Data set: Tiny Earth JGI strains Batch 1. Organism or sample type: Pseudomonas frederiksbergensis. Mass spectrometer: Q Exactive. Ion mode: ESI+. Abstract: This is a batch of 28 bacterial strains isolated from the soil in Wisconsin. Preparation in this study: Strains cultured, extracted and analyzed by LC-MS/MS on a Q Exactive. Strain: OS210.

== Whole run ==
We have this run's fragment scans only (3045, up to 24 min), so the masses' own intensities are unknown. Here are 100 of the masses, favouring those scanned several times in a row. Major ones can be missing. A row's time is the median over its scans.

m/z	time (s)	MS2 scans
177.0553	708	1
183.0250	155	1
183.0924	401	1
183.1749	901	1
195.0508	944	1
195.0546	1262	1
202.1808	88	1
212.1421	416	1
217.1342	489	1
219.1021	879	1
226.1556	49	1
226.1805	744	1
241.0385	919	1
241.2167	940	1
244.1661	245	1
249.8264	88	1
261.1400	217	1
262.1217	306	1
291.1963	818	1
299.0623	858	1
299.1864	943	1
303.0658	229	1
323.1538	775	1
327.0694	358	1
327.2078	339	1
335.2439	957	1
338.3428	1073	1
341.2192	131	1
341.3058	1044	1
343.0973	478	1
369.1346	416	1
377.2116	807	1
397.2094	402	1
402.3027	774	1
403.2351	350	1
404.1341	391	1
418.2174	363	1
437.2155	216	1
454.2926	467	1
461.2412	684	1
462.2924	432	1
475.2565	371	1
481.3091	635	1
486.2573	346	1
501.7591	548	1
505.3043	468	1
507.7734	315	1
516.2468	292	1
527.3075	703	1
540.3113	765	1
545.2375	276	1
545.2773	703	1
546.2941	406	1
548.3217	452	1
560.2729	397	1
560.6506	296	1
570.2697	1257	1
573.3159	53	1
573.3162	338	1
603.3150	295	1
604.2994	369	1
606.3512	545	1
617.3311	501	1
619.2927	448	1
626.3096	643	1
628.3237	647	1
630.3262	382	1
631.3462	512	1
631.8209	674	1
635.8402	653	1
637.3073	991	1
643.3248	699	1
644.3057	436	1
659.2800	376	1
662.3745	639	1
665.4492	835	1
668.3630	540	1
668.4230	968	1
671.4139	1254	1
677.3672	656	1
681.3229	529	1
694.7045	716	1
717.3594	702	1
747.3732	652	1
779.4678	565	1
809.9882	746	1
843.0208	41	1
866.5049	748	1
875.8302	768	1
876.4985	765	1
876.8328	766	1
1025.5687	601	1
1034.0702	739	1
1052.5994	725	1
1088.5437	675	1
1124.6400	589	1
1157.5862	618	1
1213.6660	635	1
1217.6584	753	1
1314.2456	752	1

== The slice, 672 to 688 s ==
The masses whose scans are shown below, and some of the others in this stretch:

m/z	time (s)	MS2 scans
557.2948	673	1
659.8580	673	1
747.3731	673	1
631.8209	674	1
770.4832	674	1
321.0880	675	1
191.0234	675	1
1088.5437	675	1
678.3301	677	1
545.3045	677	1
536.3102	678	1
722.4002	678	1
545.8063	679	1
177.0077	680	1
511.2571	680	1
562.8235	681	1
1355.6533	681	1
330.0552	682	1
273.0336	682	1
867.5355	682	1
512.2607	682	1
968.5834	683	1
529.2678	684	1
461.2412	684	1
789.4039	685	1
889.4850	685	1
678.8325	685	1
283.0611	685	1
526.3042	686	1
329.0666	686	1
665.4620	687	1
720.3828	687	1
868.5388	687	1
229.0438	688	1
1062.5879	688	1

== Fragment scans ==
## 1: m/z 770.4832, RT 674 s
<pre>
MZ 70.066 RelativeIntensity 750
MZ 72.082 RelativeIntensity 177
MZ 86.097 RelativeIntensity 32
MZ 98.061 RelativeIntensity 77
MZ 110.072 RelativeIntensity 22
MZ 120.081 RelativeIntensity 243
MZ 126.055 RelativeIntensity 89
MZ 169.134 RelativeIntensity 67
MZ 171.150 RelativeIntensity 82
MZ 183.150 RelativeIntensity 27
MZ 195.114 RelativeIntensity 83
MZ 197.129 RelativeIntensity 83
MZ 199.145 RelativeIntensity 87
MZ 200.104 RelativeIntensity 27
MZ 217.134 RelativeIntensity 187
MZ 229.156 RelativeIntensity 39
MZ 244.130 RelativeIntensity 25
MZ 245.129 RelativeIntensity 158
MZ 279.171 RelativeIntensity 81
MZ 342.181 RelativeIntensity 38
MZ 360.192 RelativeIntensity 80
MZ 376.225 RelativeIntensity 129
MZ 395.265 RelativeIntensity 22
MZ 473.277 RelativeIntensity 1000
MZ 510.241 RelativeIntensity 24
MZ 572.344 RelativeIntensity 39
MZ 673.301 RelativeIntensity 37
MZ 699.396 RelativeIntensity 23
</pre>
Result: C40H64N7O8+; most likely C40H63N7O8 as [M+H]+. No structure assigned. Estimated probability 0.85. Likely class: Polypeptides.
Ranked candidates for C40H63N7O8 [M+H]+: 0.13 CC(C)CC(NC(=O)C(Cc1ccccc1)NC(=O)C1CCCN1C(=O)C1CCCN1C(=O)C(NC(=O)C(NC(=O)C(N)C(C)C)C(C)C)C(C)C)C(=O)O (in silico); 0.03 CCC(C)C(NC(=O)C(Cc1ccccc1)NC(=O)C1CCCN1C(=O)C1CCCN1C(=O)C(NC(=O)C(NC(=O)C(N)C(C)C)C(C)C)C(C)C)C(=O)O (in silico); 0.84 something else
Assigned peaks: 70.066 = C4H8N+; 72.082 = C4H10N+; 98.061 = C5H8NO+; 120.081 = C8H10N+; 126.055 = C6H8NO2+; 169.134 = C9H17N2O+; 171.150 = C9H19N2O+; 195.114 = C10H15N2O2+; 197.129 = C10H17N2O2+; 199.145 = C10H19N2O2+; 217.134 = C13H17N2O+; 245.129 = C14H17N2O2+; 279.171 = C15H23N2O3+; 473.277 = C25H37N4O5+

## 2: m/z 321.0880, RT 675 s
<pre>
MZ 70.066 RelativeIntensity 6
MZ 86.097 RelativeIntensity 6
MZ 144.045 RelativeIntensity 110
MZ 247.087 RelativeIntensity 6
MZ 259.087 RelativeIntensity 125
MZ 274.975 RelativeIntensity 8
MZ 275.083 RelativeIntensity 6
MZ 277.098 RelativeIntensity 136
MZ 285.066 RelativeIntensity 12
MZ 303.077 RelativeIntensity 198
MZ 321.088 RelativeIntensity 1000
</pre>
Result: C18H13N2O4+; most likely C18H12N2O4 as [M+H]+. No structure assigned. Estimated probability 0.91.
Assigned peaks: 144.045 = C9H6NO+ (loss of C9H7NO3); 259.087 = C17H11N2O+ (loss of CH2O3); 277.098 = C17H13N2O2+ (loss of CO2); 303.077 = C18H11N2O3+ (loss of H2O); 321.088 = C18H13N2O4+ precursor

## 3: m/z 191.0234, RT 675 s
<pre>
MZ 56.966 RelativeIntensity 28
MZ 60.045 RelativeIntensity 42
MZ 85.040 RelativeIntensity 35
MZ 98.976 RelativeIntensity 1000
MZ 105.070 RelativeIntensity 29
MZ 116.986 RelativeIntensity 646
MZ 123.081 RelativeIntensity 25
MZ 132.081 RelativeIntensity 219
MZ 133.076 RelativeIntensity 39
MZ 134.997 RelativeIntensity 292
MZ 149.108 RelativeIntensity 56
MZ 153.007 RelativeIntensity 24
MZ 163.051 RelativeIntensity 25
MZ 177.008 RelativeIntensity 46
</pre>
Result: Probably not a sample metabolite as such: calcium adduct ion, CaC5H11O5+. Estimated probability 0.88.

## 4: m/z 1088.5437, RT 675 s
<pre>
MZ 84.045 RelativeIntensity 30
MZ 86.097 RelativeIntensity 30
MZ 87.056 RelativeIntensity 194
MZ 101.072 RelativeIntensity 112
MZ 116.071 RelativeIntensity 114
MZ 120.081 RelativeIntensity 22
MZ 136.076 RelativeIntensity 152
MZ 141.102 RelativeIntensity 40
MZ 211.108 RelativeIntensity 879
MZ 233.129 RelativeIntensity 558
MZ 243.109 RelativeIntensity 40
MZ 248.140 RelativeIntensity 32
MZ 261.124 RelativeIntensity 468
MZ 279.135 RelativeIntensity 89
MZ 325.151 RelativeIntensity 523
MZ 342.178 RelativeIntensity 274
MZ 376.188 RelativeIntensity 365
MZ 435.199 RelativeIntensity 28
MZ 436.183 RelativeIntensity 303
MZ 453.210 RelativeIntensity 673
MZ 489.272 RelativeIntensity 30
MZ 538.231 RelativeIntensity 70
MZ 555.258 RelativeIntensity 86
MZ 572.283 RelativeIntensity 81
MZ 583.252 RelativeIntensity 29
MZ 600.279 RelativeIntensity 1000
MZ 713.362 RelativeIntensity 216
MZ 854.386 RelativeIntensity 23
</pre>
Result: Ion formula probably C53H74N11O14+. Estimated probability 0.51.
Assigned peaks: 87.056 = C3H7N2O+; 101.072 = C4H9N2O+; 116.071 = C5H10NO2+; 136.076 = C8H10NO+; 211.108 = C10H15N2O3+; 233.129 = C13H17N2O2+; 261.124 = C14H17N2O3+; 279.135 = C14H19N2O4+; 376.188 = C19H26N3O5+

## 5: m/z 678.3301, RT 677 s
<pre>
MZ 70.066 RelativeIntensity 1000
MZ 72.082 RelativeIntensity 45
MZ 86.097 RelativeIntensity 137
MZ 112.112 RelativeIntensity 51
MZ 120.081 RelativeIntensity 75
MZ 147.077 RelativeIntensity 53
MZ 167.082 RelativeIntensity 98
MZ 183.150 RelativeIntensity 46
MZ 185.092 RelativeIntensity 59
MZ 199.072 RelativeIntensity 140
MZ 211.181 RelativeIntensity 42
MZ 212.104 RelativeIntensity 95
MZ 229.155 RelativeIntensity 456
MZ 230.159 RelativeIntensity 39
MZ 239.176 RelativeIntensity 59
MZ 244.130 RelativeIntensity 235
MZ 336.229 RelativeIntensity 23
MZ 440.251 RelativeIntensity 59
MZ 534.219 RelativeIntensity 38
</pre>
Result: Low-mass fragments fit 167.082 C8H11N2O2+, 147.077 C5H11N2O3+, 120.081 C8H10N+, 112.112 C7H14N+, 86.097 C5H12N+.

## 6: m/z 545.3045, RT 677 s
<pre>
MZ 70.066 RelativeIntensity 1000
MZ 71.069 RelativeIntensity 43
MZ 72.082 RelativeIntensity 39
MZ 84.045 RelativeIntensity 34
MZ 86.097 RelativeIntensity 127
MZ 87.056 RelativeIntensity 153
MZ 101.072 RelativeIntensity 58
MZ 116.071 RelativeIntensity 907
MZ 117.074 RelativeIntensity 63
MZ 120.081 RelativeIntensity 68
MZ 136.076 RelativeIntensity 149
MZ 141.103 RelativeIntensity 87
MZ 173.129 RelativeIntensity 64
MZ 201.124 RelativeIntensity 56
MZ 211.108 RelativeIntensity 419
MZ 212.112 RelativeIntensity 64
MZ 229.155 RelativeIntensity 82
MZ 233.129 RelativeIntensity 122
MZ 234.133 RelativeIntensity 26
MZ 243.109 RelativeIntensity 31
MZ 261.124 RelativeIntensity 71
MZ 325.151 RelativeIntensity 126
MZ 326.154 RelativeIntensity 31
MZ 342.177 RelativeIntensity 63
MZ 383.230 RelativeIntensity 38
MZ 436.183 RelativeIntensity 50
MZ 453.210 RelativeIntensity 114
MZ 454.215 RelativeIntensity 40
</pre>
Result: Low-mass fragments fit 173.129 C8H17N2O2+, 141.103 C7H13N2O+, 136.076 C8H10NO+, 120.081 C8H10N+, 116.071 C5H10NO2+, 101.072 C4H9N2O+, 87.056 C3H7N2O+, 86.097 C5H12N+.

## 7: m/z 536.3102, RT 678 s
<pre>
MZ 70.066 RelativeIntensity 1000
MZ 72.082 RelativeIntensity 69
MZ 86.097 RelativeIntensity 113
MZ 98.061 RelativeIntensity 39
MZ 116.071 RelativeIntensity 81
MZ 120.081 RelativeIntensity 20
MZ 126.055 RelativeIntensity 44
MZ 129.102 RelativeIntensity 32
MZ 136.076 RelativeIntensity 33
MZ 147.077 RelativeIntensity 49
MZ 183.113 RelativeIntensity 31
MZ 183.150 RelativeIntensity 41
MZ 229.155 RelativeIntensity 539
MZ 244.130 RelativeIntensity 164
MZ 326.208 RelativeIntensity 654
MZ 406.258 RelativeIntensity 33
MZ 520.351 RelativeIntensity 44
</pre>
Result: C26H42N5O7+; most likely C26H41N5O7 as [M+H]+. No structure assigned. Estimated probability 0.97. Likely class: Polypeptides.
Ranked candidates for C26H41N5O7 [M+H]+: 0.08 CC(C)CC(NC(=O)C1CCCN1C(=O)C1CCCN1C(=O)C(NC(=O)C1CCC(=O)N1)C(C)C)C(=O)O (in silico); 0.05 CCC(C)C(NC(=O)C1CCCN1C(=O)C1CCCN1C(=O)C(NC(=O)C1CCC(=O)N1)C(C)C)C(=O)O (in silico); 0.87 something else
Assigned peaks: 70.066 = C4H8N+; 72.082 = C4H10N+; 86.097 = C5H12N+; 116.071 = C5H10NO2+; 126.055 = C6H8NO2+; 147.077 = C5H11N2O3+; 183.150 = C10H19N2O+; 229.155 = C11H21N2O3+; 244.130 = C10H18N3O4+; 326.208 = C16H28N3O4+

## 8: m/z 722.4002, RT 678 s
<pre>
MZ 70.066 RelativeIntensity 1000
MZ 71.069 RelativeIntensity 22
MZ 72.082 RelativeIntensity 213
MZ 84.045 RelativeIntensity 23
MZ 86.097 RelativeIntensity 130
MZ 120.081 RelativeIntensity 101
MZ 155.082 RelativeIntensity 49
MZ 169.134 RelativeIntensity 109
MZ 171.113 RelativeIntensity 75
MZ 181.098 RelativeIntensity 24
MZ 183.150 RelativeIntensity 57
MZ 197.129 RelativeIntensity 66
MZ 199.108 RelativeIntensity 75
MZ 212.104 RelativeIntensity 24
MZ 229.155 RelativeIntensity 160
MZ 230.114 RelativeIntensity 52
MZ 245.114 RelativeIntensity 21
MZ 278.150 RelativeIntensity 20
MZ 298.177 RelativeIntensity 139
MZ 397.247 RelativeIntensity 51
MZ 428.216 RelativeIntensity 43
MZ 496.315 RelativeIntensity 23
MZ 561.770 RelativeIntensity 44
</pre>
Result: Low-mass fragments fit 171.113 C8H15N2O2+, 169.134 C9H17N2O+, 120.081 C8H10N+, 86.097 C5H12N+.

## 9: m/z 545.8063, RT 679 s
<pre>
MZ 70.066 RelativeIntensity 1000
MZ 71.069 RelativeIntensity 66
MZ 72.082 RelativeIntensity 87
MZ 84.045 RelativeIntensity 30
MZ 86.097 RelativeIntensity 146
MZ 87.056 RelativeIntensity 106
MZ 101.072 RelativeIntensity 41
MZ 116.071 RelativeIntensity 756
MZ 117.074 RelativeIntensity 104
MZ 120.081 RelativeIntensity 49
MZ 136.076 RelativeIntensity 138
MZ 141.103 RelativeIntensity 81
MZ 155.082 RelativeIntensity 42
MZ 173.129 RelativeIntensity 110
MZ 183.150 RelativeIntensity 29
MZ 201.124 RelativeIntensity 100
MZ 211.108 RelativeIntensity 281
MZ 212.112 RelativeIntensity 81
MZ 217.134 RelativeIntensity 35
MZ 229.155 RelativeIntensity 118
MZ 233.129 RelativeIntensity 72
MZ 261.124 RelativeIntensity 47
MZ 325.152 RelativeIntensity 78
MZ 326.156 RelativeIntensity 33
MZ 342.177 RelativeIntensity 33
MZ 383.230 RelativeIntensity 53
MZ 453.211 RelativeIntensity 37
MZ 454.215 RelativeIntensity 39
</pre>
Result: Low-mass fragments fit 173.129 C8H17N2O2+, 141.103 C7H13N2O+, 136.076 C8H10NO+, 116.071 C5H10NO2+, 87.056 C3H7N2O+, 86.097 C5H12N+.

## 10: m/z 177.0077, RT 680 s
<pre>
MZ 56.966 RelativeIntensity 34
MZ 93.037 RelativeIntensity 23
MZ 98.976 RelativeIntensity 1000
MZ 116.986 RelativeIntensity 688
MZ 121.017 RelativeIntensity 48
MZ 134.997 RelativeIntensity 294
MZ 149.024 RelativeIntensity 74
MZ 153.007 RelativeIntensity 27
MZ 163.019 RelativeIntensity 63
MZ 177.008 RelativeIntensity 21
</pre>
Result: Probably not a sample metabolite as such: calcium adduct ion, CaC4H9O5+. Estimated probability 0.91.

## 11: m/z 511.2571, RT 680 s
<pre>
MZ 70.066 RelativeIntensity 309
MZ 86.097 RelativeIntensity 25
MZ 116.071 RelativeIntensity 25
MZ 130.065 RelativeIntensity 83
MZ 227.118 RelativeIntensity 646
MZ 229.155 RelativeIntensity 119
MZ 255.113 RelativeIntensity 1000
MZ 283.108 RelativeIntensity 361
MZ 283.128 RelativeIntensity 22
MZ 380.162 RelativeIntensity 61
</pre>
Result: C27H35N4O6+; most likely C27H34N4O6 as [M+H]+. No structure assigned. Estimated probability 0.96.
Assigned peaks: 70.066 = C4H8N+; 130.065 = C9H8N+; 227.118 = C14H15N2O+; 229.155 = C11H21N2O3+; 255.113 = C15H15N2O2+; 283.108 = C16H15N2O3+; 380.162 = C21H22N3O4+ (loss of C6H13NO2)

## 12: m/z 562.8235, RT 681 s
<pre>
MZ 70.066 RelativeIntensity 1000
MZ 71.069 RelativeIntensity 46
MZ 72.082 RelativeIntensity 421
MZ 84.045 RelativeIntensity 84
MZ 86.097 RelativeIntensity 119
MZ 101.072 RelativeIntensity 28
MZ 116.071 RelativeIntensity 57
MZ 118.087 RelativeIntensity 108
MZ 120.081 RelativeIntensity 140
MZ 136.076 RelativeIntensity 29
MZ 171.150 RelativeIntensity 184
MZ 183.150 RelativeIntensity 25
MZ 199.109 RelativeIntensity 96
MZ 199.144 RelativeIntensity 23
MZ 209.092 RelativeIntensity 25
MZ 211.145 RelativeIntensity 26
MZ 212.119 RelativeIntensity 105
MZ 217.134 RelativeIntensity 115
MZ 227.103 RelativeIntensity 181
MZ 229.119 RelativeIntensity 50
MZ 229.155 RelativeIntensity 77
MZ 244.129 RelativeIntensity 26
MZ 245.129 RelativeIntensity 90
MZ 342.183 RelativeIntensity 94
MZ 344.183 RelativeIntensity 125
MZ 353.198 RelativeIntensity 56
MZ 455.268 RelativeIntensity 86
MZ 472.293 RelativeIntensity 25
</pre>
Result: Low-mass fragments fit 171.150 C9H19N2O+, 120.081 C8H10N+, 118.087 C5H12NO2+, 116.071 C5H10NO2+, 86.097 C5H12N+, 84.045 C4H6NO+.

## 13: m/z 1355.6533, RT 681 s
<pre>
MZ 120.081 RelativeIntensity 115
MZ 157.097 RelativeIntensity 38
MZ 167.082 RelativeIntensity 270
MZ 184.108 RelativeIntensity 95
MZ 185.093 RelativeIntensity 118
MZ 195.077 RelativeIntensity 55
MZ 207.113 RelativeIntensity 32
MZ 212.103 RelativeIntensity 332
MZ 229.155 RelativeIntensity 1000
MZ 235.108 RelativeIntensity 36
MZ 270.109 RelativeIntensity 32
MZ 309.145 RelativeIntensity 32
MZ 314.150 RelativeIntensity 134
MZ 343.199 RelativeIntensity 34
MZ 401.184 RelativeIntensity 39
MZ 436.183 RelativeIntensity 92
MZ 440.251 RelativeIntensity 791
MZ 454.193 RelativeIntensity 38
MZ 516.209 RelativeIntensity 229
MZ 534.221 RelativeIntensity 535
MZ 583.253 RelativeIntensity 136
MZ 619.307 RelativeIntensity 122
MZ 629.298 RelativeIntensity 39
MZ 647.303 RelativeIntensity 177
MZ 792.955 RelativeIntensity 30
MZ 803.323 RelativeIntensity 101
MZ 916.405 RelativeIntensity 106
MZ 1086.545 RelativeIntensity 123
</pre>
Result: Low-mass fragments fit 167.082 C8H11N2O2+, 120.081 C8H10N+.

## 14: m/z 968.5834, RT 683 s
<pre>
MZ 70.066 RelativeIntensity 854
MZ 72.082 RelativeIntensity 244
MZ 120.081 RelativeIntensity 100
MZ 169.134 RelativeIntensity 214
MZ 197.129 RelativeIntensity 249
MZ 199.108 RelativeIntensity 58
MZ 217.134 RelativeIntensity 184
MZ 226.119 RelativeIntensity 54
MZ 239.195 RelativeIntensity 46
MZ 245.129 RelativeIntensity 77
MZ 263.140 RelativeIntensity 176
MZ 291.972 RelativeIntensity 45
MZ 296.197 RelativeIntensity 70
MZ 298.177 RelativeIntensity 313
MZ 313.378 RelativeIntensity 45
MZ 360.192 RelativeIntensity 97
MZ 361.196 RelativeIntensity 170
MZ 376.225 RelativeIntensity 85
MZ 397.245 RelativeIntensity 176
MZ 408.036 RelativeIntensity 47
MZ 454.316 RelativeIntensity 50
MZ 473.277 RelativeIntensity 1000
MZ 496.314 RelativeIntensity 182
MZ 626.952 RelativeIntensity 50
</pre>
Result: C49H78N9O11+; most likely C49H77N9O11 as [M+H]+. No structure assigned. Estimated probability 0.91.
Ranked candidates for C49H77N9O11 [M+H]+: 0.28 CC(C)CC(NC(=O)C(Cc1ccccc1)NC(=O)C1CCCN1C(=O)C1CCCN1C(=O)C(NC(=O)C(NC(=O)C(NC(=O)C1CCCN1C(=O)C(N)C(C)O)C(C)C)C(C)C)C(C)C)C(=O)O; 0.72 something else
Assigned peaks: 70.066 = C4H8N+; 72.082 = C4H10N+; 120.081 = C8H10N+; 169.134 = C9H17N2O+; 197.129 = C10H17N2O2+; 199.108 = C9H15N2O3+; 217.134 = C13H17N2O+; 226.119 = C10H16N3O3+; 245.129 = C14H17N2O2+; 263.140 = C14H19N2O3+; 298.177 = C14H24N3O4+; 397.245 = C18H37O9+; 454.316 = C21H40N7O4+

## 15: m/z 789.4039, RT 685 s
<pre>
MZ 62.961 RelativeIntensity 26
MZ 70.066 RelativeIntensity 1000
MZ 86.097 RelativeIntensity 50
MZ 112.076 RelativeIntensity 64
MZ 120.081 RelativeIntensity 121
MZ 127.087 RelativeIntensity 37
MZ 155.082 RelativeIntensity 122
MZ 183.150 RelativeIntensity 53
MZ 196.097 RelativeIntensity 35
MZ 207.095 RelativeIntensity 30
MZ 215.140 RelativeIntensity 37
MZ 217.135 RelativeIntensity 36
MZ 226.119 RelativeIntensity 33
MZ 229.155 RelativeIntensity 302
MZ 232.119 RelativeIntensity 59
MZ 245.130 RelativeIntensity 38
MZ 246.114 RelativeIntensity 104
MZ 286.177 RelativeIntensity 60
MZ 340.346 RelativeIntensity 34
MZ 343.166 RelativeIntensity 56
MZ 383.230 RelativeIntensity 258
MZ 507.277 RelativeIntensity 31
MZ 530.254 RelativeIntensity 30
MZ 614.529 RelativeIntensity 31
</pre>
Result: Low-mass fragments fit 155.082 C7H11N2O2+, 120.081 C8H10N+, 112.076 C6H10NO+.

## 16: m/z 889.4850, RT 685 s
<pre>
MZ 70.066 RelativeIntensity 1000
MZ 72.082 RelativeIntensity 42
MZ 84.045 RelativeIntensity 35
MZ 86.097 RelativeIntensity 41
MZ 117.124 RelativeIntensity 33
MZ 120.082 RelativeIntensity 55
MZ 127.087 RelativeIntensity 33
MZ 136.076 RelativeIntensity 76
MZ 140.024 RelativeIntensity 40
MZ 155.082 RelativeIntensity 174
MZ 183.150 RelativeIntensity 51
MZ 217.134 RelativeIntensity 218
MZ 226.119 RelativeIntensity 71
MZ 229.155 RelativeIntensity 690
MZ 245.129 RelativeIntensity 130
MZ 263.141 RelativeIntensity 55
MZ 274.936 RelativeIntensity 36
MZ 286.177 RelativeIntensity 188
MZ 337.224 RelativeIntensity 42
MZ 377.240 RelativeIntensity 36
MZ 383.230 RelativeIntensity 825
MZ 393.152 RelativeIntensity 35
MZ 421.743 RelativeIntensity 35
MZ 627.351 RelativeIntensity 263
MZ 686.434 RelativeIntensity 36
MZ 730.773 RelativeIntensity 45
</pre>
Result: [M+H]+ of C46H64N8O10; a weak lead is CCC(C)C(NC(=O)C1CCCN1C(=O)CNC(=O)C1CCCN1C(=O)C(Cc1ccccc1)NC(=O)C1CCCN1C(=O)C(Cc1ccc(O)cc1)NC(=O)C(N)C(C)C)C(=O)O or something close to it. Estimated probability 0.52. Likely class: Carboxylic acids and derivatives.
Ranked candidates for C46H64N8O10 [M+H]+: 0.23 CCC(C)C(NC(=O)C1CCCN1C(=O)CNC(=O)C1CCCN1C(=O)C(Cc1ccccc1)NC(=O)C1CCCN1C(=O)C(Cc1ccc(O)cc1)NC(=O)C(N)C(C)C)C(=O)O; 0.03 CCC(C)C(NC(=O)C1CCCN1C(=O)CNC(=O)C1CCCN1C(=O)C(Cc1ccccc1)NC(=O)C1CCCN1C(=O)C(NC(=O)C(N)Cc1ccc(O)cc1)C(C)C)C(=O)O (in silico); 0.74 something else
Assigned peaks: 70.066 = C4H8N+; 72.082 = C4H10N+; 86.097 = C5H12N+; 120.082 = C8H10N+; 136.076 = C8H10NO+; 155.082 = C7H11N2O2+; 183.150 = C10H19N2O+; 217.134 = C13H17N2O+; 226.119 = C10H16N3O3+; 229.155 = C11H21N2O3+; 245.129 = C14H17N2O2+; 286.177 = C13H24N3O4+; 337.224 = C17H29N4O3+

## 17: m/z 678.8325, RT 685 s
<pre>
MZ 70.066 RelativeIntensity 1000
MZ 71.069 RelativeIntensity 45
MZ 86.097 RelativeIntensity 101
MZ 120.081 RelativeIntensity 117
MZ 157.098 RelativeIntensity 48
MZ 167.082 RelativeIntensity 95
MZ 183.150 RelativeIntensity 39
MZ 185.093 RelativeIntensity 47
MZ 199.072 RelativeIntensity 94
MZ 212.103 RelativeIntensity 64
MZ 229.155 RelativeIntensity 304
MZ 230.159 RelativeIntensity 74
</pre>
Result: Low-mass fragments fit 167.082 C8H11N2O2+, 120.081 C8H10N+, 86.097 C5H12N+.

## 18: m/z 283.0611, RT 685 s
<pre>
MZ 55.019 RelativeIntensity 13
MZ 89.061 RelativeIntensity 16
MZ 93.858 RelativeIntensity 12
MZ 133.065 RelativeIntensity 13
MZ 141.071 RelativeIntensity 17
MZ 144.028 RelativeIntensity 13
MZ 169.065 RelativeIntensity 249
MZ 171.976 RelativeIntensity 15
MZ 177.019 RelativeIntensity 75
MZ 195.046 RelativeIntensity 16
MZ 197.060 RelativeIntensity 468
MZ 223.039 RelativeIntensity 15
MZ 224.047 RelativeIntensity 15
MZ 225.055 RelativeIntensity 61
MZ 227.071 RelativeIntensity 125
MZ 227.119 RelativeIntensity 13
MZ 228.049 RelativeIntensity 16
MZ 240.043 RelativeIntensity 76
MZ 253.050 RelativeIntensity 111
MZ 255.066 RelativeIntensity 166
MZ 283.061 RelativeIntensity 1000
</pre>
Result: Ion formula C16H11O5+; adduct and structure open. Estimated probability 1.00.
Assigned peaks: 169.065 = C12H9O+ (loss of C4H2O4); 177.019 = C9H5O4+ (loss of C7H6O); 197.060 = C13H9O2+ (loss of C3H2O3); 225.055 = C14H9O3+ (loss of C2H2O2); 227.071 = C14H11O3+ (loss of C2O2); 240.043 = C14H8O4+•; 253.050 = C15H9O4+ (loss of CH2O); 255.066 = C15H11O4+ (loss of CO); 283.061 = C16H11O5+ precursor

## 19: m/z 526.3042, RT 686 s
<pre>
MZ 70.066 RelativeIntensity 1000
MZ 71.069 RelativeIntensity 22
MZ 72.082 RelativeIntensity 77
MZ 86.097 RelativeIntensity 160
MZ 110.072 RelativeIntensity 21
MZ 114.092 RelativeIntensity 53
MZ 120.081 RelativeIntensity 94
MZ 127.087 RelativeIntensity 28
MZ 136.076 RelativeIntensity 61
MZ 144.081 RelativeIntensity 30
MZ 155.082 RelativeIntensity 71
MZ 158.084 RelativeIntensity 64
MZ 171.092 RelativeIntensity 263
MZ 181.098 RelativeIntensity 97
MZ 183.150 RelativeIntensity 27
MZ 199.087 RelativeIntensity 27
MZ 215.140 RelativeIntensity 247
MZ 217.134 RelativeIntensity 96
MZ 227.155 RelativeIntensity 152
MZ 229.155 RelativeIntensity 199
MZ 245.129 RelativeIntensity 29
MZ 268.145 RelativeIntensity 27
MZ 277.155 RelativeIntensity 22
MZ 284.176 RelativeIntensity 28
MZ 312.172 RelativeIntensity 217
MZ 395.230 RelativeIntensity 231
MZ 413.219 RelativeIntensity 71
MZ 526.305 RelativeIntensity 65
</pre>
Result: Low-mass fragments fit 171.092 C11H11N2+, 155.082 C7H11N2O2+, 136.076 C8H10NO+, 120.081 C8H10N+, 114.092 C6H12NO+, 86.097 C5H12N+.

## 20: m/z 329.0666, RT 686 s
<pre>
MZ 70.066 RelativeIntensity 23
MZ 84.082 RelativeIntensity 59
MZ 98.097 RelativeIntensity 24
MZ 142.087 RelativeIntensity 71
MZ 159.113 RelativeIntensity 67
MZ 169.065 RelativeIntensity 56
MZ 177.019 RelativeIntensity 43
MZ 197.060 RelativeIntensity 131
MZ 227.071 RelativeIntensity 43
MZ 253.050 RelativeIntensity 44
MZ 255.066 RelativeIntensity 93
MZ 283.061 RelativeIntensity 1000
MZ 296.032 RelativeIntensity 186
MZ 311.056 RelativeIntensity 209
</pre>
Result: C17H13O7+; most likely C17H12O7 as [M+H]+. No structure assigned. Estimated probability 0.94.
Assigned peaks: 169.065 = C12H9O+ (loss of C5H4O6); 177.019 = C9H5O4+ (loss of C8H8O3); 197.060 = C13H9O2+ (loss of C4H4O5); 227.071 = C14H11O3+ (loss of C3H2O4); 253.050 = C15H9O4+ (loss of C2H4O3); 255.066 = C15H11O4+ (loss of C2H2O3); 283.061 = C16H11O5+ (loss of CH2O2); 311.056 = C17H11O6+ (loss of H2O)

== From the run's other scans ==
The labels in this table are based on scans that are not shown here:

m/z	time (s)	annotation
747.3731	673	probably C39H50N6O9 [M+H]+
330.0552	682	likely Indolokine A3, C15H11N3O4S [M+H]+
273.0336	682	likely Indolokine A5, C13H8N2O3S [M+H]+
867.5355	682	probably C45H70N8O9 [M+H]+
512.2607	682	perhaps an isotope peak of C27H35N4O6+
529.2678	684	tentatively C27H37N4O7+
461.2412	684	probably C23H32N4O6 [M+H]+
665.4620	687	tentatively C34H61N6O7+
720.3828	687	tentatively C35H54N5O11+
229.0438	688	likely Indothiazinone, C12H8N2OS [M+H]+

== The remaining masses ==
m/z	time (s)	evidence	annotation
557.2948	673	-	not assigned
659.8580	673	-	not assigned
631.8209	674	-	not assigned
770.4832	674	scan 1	probably C40H63N7O8 [M+H]+
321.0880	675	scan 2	probably C18H12N2O4 [M+H]+
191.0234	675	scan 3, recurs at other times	probably a calcium adduct ion (perhaps background, or a peak's tail)
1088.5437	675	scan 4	tentatively C53H74N11O14+
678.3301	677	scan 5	not assigned
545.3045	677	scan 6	not assigned
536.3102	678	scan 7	probably C26H41N5O7 [M+H]+
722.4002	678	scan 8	not assigned
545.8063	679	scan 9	not assigned
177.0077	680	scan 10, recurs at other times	probably a calcium adduct ion (perhaps background, or a peak's tail)
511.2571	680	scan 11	probably C27H34N4O6 [M+H]+
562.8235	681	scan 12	not assigned
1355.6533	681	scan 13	not assigned
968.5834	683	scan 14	probably C49H77N9O11 [M+H]+
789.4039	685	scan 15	not assigned
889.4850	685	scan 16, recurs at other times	tentatively CCC(C)C(NC(=O)C1CCCN1C(=O)CNC(=O)C1CCCN1C(=O)C(Cc1ccccc1)NC(=O)C1CCCN1C(=O)C(Cc1ccc(O)cc1)NC(=O)C(N)C(C)C)C(=O)O or an isomer, C46H64N8O10 [M+H]+ (perhaps background, or a peak's tail)
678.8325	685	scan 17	not assigned
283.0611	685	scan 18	C16H11O5+
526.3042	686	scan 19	not assigned
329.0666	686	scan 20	probably C17H12O7 [M+H]+
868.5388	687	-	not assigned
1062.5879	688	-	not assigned